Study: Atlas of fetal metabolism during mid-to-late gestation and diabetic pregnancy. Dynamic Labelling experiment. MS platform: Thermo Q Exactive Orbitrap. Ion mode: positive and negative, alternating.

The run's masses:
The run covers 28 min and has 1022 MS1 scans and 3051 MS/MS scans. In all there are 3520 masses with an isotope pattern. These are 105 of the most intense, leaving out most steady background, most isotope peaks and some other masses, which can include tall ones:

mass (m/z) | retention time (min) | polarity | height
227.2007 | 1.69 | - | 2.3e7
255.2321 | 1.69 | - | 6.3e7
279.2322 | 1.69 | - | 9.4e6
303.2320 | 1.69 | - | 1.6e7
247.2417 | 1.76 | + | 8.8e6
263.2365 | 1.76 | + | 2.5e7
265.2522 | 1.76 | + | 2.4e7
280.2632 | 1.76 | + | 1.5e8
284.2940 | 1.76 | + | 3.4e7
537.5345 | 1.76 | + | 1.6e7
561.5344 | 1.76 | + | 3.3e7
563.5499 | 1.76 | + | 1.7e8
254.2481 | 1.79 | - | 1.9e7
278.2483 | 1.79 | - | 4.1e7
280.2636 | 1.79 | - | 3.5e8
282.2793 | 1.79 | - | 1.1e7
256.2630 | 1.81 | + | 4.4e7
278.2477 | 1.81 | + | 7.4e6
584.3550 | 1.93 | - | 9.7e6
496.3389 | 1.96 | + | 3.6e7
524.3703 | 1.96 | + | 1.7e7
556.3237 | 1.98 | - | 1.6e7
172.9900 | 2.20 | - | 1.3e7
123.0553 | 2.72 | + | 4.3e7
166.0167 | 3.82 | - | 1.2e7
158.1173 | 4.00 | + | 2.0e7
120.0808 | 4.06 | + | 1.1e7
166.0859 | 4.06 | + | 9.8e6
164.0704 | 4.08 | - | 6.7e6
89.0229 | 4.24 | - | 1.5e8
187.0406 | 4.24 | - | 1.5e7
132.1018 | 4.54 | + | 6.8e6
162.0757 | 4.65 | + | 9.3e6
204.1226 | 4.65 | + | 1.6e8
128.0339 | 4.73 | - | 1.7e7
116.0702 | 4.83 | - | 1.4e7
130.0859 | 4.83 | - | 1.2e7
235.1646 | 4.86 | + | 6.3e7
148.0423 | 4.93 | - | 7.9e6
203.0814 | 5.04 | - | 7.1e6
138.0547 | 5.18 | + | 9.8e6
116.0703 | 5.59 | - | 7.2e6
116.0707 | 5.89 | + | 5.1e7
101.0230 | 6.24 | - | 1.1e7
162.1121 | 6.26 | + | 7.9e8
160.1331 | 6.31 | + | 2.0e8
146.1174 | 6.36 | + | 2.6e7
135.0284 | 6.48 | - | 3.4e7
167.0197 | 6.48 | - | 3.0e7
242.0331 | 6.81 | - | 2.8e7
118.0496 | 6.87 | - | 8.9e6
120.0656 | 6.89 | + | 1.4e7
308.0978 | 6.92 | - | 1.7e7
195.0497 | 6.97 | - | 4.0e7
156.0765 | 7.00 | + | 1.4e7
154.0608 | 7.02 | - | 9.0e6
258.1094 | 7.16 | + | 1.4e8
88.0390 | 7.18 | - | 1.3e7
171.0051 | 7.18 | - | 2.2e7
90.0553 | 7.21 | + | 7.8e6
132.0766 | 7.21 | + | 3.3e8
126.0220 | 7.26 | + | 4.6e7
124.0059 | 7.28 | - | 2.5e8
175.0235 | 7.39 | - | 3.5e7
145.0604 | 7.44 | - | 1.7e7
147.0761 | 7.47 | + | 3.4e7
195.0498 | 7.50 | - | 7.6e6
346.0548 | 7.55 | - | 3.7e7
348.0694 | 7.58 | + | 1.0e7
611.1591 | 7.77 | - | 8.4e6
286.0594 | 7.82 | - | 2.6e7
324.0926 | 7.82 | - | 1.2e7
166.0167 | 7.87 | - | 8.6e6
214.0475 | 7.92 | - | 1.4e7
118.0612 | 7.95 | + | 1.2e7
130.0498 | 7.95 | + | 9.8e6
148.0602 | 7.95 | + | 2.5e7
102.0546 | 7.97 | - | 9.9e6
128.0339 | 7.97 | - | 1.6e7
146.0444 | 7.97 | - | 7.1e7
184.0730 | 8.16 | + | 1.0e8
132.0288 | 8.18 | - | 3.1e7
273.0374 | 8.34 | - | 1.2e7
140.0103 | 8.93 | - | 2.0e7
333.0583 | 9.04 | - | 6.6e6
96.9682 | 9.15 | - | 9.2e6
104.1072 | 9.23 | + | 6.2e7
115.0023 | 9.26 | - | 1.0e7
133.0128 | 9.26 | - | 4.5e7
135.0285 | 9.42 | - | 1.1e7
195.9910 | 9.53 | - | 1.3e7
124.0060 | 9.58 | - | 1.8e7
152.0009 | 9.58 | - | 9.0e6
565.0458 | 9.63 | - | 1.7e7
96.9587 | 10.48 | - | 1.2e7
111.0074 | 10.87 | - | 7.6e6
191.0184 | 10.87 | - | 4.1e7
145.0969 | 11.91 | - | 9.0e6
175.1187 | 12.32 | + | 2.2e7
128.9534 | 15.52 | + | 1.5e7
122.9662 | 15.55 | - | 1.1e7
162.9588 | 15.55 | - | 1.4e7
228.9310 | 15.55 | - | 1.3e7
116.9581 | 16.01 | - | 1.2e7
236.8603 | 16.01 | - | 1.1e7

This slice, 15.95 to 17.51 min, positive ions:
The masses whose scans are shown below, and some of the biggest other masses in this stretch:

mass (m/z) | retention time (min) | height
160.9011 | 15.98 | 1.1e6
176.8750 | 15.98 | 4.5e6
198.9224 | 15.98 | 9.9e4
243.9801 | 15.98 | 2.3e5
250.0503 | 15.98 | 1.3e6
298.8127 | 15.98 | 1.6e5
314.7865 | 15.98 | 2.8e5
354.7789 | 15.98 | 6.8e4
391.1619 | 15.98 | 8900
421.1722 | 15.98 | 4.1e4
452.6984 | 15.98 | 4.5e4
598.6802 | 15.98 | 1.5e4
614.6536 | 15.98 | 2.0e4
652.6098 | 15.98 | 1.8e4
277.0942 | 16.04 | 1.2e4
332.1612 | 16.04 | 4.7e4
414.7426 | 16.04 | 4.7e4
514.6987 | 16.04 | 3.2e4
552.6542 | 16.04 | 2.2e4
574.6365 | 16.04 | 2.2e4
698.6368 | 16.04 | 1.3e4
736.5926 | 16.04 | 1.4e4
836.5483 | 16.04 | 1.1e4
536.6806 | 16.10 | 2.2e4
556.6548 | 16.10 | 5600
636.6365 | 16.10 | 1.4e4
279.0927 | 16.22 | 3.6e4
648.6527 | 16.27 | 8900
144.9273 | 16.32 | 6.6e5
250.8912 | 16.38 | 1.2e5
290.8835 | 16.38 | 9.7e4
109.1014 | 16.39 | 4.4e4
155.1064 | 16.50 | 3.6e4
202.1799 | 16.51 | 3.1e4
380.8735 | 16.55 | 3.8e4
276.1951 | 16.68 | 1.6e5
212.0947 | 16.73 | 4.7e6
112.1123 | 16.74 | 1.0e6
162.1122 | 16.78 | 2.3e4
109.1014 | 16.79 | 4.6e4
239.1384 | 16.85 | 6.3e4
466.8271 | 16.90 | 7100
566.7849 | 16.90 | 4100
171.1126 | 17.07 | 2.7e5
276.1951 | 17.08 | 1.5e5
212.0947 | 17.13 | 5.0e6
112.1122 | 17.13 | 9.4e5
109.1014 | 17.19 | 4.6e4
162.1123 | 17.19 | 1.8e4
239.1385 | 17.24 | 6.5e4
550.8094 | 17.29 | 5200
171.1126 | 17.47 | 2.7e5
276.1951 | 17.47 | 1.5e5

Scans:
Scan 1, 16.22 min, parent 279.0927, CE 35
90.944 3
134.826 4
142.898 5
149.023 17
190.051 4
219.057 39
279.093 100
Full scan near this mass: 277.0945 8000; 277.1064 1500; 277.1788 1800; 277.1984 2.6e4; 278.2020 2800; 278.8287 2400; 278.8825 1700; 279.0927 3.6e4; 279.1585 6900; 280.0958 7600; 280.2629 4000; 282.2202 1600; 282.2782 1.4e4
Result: Tentative composition C18H16OP+. This spectrum alone may not be enough to confirm it.

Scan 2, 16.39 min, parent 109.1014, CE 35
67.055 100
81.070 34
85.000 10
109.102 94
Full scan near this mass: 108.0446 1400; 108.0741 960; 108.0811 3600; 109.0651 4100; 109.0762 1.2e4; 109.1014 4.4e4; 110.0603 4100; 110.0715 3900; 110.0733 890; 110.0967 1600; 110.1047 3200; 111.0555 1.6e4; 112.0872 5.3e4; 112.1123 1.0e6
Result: Tentative composition C8H13+.
Annotated peaks: 67.055 = C5H7+ (loss of C3H6); 81.070 = C6H9+ (loss of C2H4); 109.102 = precursor

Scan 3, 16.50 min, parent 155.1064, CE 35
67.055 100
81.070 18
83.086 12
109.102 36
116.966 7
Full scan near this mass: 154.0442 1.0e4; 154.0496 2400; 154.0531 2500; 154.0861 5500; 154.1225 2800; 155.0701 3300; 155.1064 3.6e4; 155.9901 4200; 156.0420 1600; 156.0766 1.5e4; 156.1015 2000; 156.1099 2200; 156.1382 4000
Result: Ion C9H15O2+, likely [M+H]+ of C9H14O2; structure open.
Annotated peaks: 67.055 = C5H7+ (loss of C4H8O2); 81.070 = C6H9+ (loss of C3H6O2); 83.086 = C6H11+ (loss of C3H4O2); 109.102 = C8H13+ (loss of CH2O2)

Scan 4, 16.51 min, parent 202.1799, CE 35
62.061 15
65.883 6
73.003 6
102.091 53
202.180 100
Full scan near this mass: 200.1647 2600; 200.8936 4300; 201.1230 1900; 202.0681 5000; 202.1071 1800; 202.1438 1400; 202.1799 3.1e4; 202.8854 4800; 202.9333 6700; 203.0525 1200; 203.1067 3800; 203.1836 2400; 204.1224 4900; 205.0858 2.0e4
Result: [M+H]+ of C11H23NO2, probably 4-Hydroxy-1-(2-hydroxyethyl)-2,2,6,6-tetramethylpiperidine, CC1(C)CC(O)CC(C)(C)N1CCO.
Annotated peaks: 62.061 = C2H8NO+ (loss of C9H16O); 102.091 = C5H12NO+ (loss of C6H12O); 202.180 = precursor
Ranked candidates for C11H23NO2 [M+H]+: 4-Hydroxy-1-(2-hydroxyethyl)-2,2,6,6-tetramethylpiperidine, CC1(C)CC(O)CC(C)(C)N1CCO 0.77; something else 0.23

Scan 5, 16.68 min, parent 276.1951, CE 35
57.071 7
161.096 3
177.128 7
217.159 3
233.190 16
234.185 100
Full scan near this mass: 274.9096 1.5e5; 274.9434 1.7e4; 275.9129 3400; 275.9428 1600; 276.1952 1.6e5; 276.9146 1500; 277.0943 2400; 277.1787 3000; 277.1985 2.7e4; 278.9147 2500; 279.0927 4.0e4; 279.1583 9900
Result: Composition C17H26NO2+; not identified further.
Annotated peaks: 57.071 = C4H9+; 177.128 = C12H17O+ (loss of C5H9NO); 233.190 = C16H25O+ (loss of HNCO); 234.185 = C15H24NO+ (loss of C2H2O)

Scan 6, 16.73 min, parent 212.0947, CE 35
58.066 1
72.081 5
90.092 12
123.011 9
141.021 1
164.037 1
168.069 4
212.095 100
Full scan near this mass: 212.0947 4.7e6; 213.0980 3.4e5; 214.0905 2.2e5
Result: Composition C7H18NO4S+; not identified further.
Annotated peaks: 58.066 = C3H8N+ (loss of C4H10O4S); 72.081 = C4H10N+ (loss of C3H8O4S); 90.092 = C4H12NO+ (loss of C3H6O3S); 123.011 = C3H7O3S+ (loss of C4H11NO); 141.021 = C3H9O4S+ (loss of C4H9N); 164.037 = C5H10NO3S+; 168.069 = C5H14NO3S+ (loss of C2H4O); 212.095 = precursor

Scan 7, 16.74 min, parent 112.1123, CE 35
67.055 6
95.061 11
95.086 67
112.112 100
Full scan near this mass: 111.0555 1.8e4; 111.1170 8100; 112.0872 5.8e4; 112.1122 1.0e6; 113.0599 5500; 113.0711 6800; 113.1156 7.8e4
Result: Composition C7H14N+; not identified further.
Annotated peaks: 67.055 = C5H7+ (loss of C2H7N); 95.086 = C7H11+ (loss of NH3); 112.112 = precursor

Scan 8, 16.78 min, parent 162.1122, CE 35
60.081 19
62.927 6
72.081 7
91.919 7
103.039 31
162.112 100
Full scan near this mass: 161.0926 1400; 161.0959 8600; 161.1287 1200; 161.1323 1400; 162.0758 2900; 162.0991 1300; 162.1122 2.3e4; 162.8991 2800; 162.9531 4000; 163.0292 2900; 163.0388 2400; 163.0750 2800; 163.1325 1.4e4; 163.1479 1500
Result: Composition C7H16NO3+; not identified further.
Annotated peaks: 60.081 = C3H10N+ (loss of C4H6O3); 72.081 = C4H10N+ (loss of C3H6O3); 103.039 = C4H7O3+ (loss of C3H9N); 162.112 = precursor

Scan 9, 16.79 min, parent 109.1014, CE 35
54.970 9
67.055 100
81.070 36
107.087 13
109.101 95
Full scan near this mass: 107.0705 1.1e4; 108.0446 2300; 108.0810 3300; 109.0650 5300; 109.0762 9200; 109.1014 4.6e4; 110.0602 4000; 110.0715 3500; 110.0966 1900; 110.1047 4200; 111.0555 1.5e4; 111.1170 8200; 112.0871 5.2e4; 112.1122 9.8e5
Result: Composition C8H13+; not identified further.
Annotated peaks: 67.055 = C5H7+ (loss of C3H6); 81.070 = C6H9+ (loss of C2H4); 109.101 = precursor

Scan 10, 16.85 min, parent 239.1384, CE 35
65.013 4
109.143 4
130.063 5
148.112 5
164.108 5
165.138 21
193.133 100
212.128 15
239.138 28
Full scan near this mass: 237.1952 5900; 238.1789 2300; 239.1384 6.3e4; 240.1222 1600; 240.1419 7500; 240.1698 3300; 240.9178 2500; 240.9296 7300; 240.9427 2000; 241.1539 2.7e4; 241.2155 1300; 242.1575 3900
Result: Composition C12H19N2O3+; not identified further.
Annotated peaks: 148.112 = C10H14N+ (loss of C2H5NO3); 165.138 = C10H17N2+ (loss of C2H2O3); 193.133 = C11H17N2O+ (loss of CH2O2); 212.128 = C11H18NO3+ (loss of HCN); 239.138 = precursor
Ranked candidates for C12H18N2O3 [M+H]+: O=C(O)C1C2CNCC(C2)C2CCCC(=O)N21 0.04; 2-amino-6-(2-formyl-5-methylpyrrol-1-yl)hexanoic acid, Cc1ccc(C=O)n1CCCCC(N)C(=O)O (in silico) 0.04; O=C(O)C1CC2(CN1)CC1(CCCC1)NC2=O 0.03; something else 0.89

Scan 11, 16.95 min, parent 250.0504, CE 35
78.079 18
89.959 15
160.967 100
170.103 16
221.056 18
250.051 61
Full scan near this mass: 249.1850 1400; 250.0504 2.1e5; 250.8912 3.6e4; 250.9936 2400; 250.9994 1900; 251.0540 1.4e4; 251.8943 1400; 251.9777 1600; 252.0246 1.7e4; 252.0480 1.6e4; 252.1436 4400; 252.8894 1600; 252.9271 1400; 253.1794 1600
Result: Composition C7H17KNO4S+; not identified further. This ion alone may not settle the call.
Annotated peaks: 160.967 = C3H6KO3S+ (loss of C4H11NO); 250.051 = precursor

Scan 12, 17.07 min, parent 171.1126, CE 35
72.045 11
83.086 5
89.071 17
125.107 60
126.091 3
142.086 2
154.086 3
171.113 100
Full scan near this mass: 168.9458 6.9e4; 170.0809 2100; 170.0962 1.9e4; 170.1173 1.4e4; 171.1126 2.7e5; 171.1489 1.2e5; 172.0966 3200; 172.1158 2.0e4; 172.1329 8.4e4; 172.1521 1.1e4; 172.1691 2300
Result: Composition C8H15N2O2+; not identified further.
Annotated peaks: 72.045 = C3H6NO+ (loss of C5H9NO); 83.086 = C6H11+ (loss of C2H4N2O2); 89.071 = C3H9N2O+ (loss of C5H6O); 125.107 = C7H13N2+ (loss of CH2O2); 126.091 = C7H12NO+ (loss of CH3NO); 142.086 = C7H12NO2+ (loss of CH3N); 154.086 = C8H12NO2+ (loss of NH3); 171.113 = precursor

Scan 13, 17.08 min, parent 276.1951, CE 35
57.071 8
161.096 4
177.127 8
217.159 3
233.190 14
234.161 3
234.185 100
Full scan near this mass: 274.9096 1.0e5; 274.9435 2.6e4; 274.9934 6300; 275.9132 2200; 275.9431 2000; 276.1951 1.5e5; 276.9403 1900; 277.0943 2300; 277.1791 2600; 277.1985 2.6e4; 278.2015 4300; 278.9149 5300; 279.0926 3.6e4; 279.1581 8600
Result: Composition C17H26NO2+; not identified further.
Annotated peaks: 57.071 = C4H9+; 177.127 = C12H17O+ (loss of C5H9NO); 233.190 = C16H25O+ (loss of HNCO); 234.185 = C15H24NO+ (loss of C2H2O)

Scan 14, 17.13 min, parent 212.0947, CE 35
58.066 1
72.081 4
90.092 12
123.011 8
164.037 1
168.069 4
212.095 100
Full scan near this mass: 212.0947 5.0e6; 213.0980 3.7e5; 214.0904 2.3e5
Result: Composition C7H18NO4S+; not identified further. Class: Organic sulfonic acids and derivatives.
Annotated peaks: 58.066 = C3H8N+ (loss of C4H10O4S); 72.081 = C4H10N+ (loss of C3H8O4S); 90.092 = C4H12NO+ (loss of C3H6O3S); 123.011 = C3H7O3S+ (loss of C4H11NO); 164.037 = C5H10NO3S+; 168.069 = C5H14NO3S+ (loss of C2H4O); 212.095 = precursor

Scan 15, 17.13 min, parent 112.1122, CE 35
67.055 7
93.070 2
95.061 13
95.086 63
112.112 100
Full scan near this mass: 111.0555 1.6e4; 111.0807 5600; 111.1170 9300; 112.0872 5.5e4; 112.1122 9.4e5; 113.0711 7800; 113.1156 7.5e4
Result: Composition C7H14N+; not identified further.
Annotated peaks: 67.055 = C5H7+ (loss of C2H7N); 95.086 = C7H11+ (loss of NH3); 112.112 = precursor

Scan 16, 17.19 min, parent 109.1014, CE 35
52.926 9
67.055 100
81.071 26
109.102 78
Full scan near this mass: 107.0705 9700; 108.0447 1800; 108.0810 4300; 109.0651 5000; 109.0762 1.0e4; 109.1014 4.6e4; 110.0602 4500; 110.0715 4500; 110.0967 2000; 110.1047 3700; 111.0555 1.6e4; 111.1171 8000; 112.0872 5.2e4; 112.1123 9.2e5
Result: Composition C8H13+; not identified further.
Annotated peaks: 67.055 = C5H7+ (loss of C3H6); 81.071 = C6H9+ (loss of C2H4); 109.102 = precursor

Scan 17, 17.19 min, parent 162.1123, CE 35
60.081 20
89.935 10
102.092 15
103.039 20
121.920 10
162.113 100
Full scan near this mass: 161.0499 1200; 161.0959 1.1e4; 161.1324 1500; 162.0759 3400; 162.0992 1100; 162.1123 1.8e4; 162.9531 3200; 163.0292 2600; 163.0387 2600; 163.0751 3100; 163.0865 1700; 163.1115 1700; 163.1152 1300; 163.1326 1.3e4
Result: Composition C7H16NO3+; not identified further.
Annotated peaks: 60.081 = C3H10N+ (loss of C4H6O3); 102.092 = C5H12NO+ (loss of C2H4O2); 103.039 = C4H7O3+ (loss of C3H9N); 162.113 = precursor

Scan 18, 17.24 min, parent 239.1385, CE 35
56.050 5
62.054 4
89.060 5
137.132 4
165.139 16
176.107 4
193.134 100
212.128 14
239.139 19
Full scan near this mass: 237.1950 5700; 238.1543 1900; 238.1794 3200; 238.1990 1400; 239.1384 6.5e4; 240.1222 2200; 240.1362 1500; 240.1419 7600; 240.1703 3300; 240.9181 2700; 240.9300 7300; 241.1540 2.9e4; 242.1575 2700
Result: Composition C12H19N2O3+; not identified further. Class: Carboxylic acids and derivatives.
Annotated peaks: 56.050 = C3H6N+ (loss of C9H13NO3); 137.132 = C10H17+ (loss of C2H2N2O3); 165.139 = C10H17N2+ (loss of C2H2O3); 176.107 = C11H14NO+ (loss of CH5NO2); 193.134 = C11H17N2O+ (loss of CH2O2); 212.128 = C11H18NO3+ (loss of HCN); 239.139 = precursor
Ranked candidates for C12H18N2O3 [M+H]+: O=C(O)C1C2CNCC(C2)C2CCCC(=O)N21 0.04; 2-amino-6-(2-formyl-5-methylpyrrol-1-yl)hexanoic acid, Cc1ccc(C=O)n1CCCCC(N)C(=O)O (in silico) 0.04; O=C(O)C1CC2(CN1)CC1(CCCC1)NC2=O 0.03; something else 0.89

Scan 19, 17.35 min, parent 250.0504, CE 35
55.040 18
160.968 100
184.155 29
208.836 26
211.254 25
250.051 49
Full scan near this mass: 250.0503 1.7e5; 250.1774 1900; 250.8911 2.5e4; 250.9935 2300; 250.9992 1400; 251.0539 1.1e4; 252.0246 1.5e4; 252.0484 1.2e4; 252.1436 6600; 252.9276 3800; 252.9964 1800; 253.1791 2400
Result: Composition C7H17KNO4S+; not identified further. This ion alone may not settle the call.
Annotated peaks: 160.968 = C3H6KO3S+ (loss of C4H11NO); 250.051 = precursor

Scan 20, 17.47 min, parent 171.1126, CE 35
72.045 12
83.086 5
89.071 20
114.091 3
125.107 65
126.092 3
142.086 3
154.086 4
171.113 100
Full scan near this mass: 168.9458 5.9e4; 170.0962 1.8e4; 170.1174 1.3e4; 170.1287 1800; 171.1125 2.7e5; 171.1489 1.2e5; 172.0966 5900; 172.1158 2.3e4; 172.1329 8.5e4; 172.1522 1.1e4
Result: Composition C8H15N2O2+; not identified further.
Annotated peaks: 72.045 = C3H6NO+ (loss of C5H9NO); 83.086 = C6H11+ (loss of C2H4N2O2); 89.071 = C3H9N2O+ (loss of C5H6O); 114.091 = C6H12NO+ (loss of C2H3NO); 125.107 = C7H13N2+ (loss of CH2O2); 126.092 = C7H12NO+ (loss of CH3NO); 142.086 = C7H12NO2+ (loss of CH3N); 154.086 = C8H12NO2+ (loss of NH3); 171.113 = precursor

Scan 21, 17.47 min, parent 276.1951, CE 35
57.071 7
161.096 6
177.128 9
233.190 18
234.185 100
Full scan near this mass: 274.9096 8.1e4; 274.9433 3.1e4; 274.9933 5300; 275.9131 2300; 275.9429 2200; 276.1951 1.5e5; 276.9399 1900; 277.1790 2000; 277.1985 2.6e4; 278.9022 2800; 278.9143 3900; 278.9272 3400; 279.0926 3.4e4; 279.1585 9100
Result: Composition C17H26NO2+; not identified further.
Annotated peaks: 57.071 = C4H9+; 161.096 = C11H13O+ (loss of C6H13NO); 177.128 = C12H17O+ (loss of C5H9NO); 233.190 = C16H25O+ (loss of HNCO); 234.185 = C15H24NO+ (loss of C2H2O)

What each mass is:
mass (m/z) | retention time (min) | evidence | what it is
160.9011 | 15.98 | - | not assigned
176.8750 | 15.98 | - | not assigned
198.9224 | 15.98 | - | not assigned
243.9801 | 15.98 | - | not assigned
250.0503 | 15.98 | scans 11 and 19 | probably C7H17KNO4S+
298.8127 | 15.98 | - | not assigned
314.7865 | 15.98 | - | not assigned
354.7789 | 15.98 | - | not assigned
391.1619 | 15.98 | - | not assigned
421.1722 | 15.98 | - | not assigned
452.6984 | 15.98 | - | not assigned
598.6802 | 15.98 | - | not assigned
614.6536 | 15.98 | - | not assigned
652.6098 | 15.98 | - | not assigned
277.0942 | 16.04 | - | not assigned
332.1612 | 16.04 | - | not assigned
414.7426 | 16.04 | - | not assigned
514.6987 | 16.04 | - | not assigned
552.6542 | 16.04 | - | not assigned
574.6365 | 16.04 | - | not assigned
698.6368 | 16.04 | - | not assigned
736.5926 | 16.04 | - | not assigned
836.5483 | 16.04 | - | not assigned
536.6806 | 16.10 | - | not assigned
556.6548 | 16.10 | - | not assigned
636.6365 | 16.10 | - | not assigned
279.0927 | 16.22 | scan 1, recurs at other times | tentatively C18H16OP+ (perhaps background, or a peak's tail)
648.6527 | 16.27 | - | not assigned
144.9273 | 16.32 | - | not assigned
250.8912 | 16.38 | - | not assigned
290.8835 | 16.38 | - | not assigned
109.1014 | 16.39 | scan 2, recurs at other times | tentatively C8H13+ (perhaps background, or a peak's tail)
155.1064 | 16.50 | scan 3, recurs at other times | probably C9H14O2 [M+H]+ (perhaps background, or a peak's tail)
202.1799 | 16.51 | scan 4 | likely 4-Hydroxy-1-(2-hydroxyethyl)-2,2,6,6-tetramethylpiperidine, C11H23NO2 [M+H]+, usually a lab contaminant
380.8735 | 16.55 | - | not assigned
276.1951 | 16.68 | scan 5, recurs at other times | C17H26NO2+ (perhaps background, or a peak's tail)
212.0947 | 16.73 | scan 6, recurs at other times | C7H18NO4S+ (perhaps background, or a peak's tail)
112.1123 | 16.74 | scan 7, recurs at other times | C7H14N+ (perhaps background, or a peak's tail)
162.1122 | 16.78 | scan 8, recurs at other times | C7H16NO3+ (perhaps background, or a peak's tail)
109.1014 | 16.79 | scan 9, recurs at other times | C8H13+ (perhaps background, or a peak's tail)
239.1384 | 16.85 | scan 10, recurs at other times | C12H19N2O3+ (perhaps background, or a peak's tail)
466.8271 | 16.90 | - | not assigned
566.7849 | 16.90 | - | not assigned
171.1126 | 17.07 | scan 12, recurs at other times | C8H15N2O2+ (perhaps background, or a peak's tail)
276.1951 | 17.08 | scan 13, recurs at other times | C17H26NO2+ (perhaps background, or a peak's tail)
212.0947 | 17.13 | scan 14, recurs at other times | C7H18NO4S+ (perhaps background, or a peak's tail)
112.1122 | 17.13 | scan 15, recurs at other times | C7H14N+ (perhaps background, or a peak's tail)
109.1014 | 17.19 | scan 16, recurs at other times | C8H13+ (perhaps background, or a peak's tail)
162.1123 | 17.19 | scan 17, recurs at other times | C7H16NO3+ (perhaps background, or a peak's tail)
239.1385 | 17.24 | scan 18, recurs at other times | C12H19N2O3+ (perhaps background, or a peak's tail)
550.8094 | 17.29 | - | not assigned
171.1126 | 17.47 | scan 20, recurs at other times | C8H15N2O2+ (perhaps background, or a peak's tail)
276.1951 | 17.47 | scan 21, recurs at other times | C17H26NO2+ (perhaps background, or a peak's tail)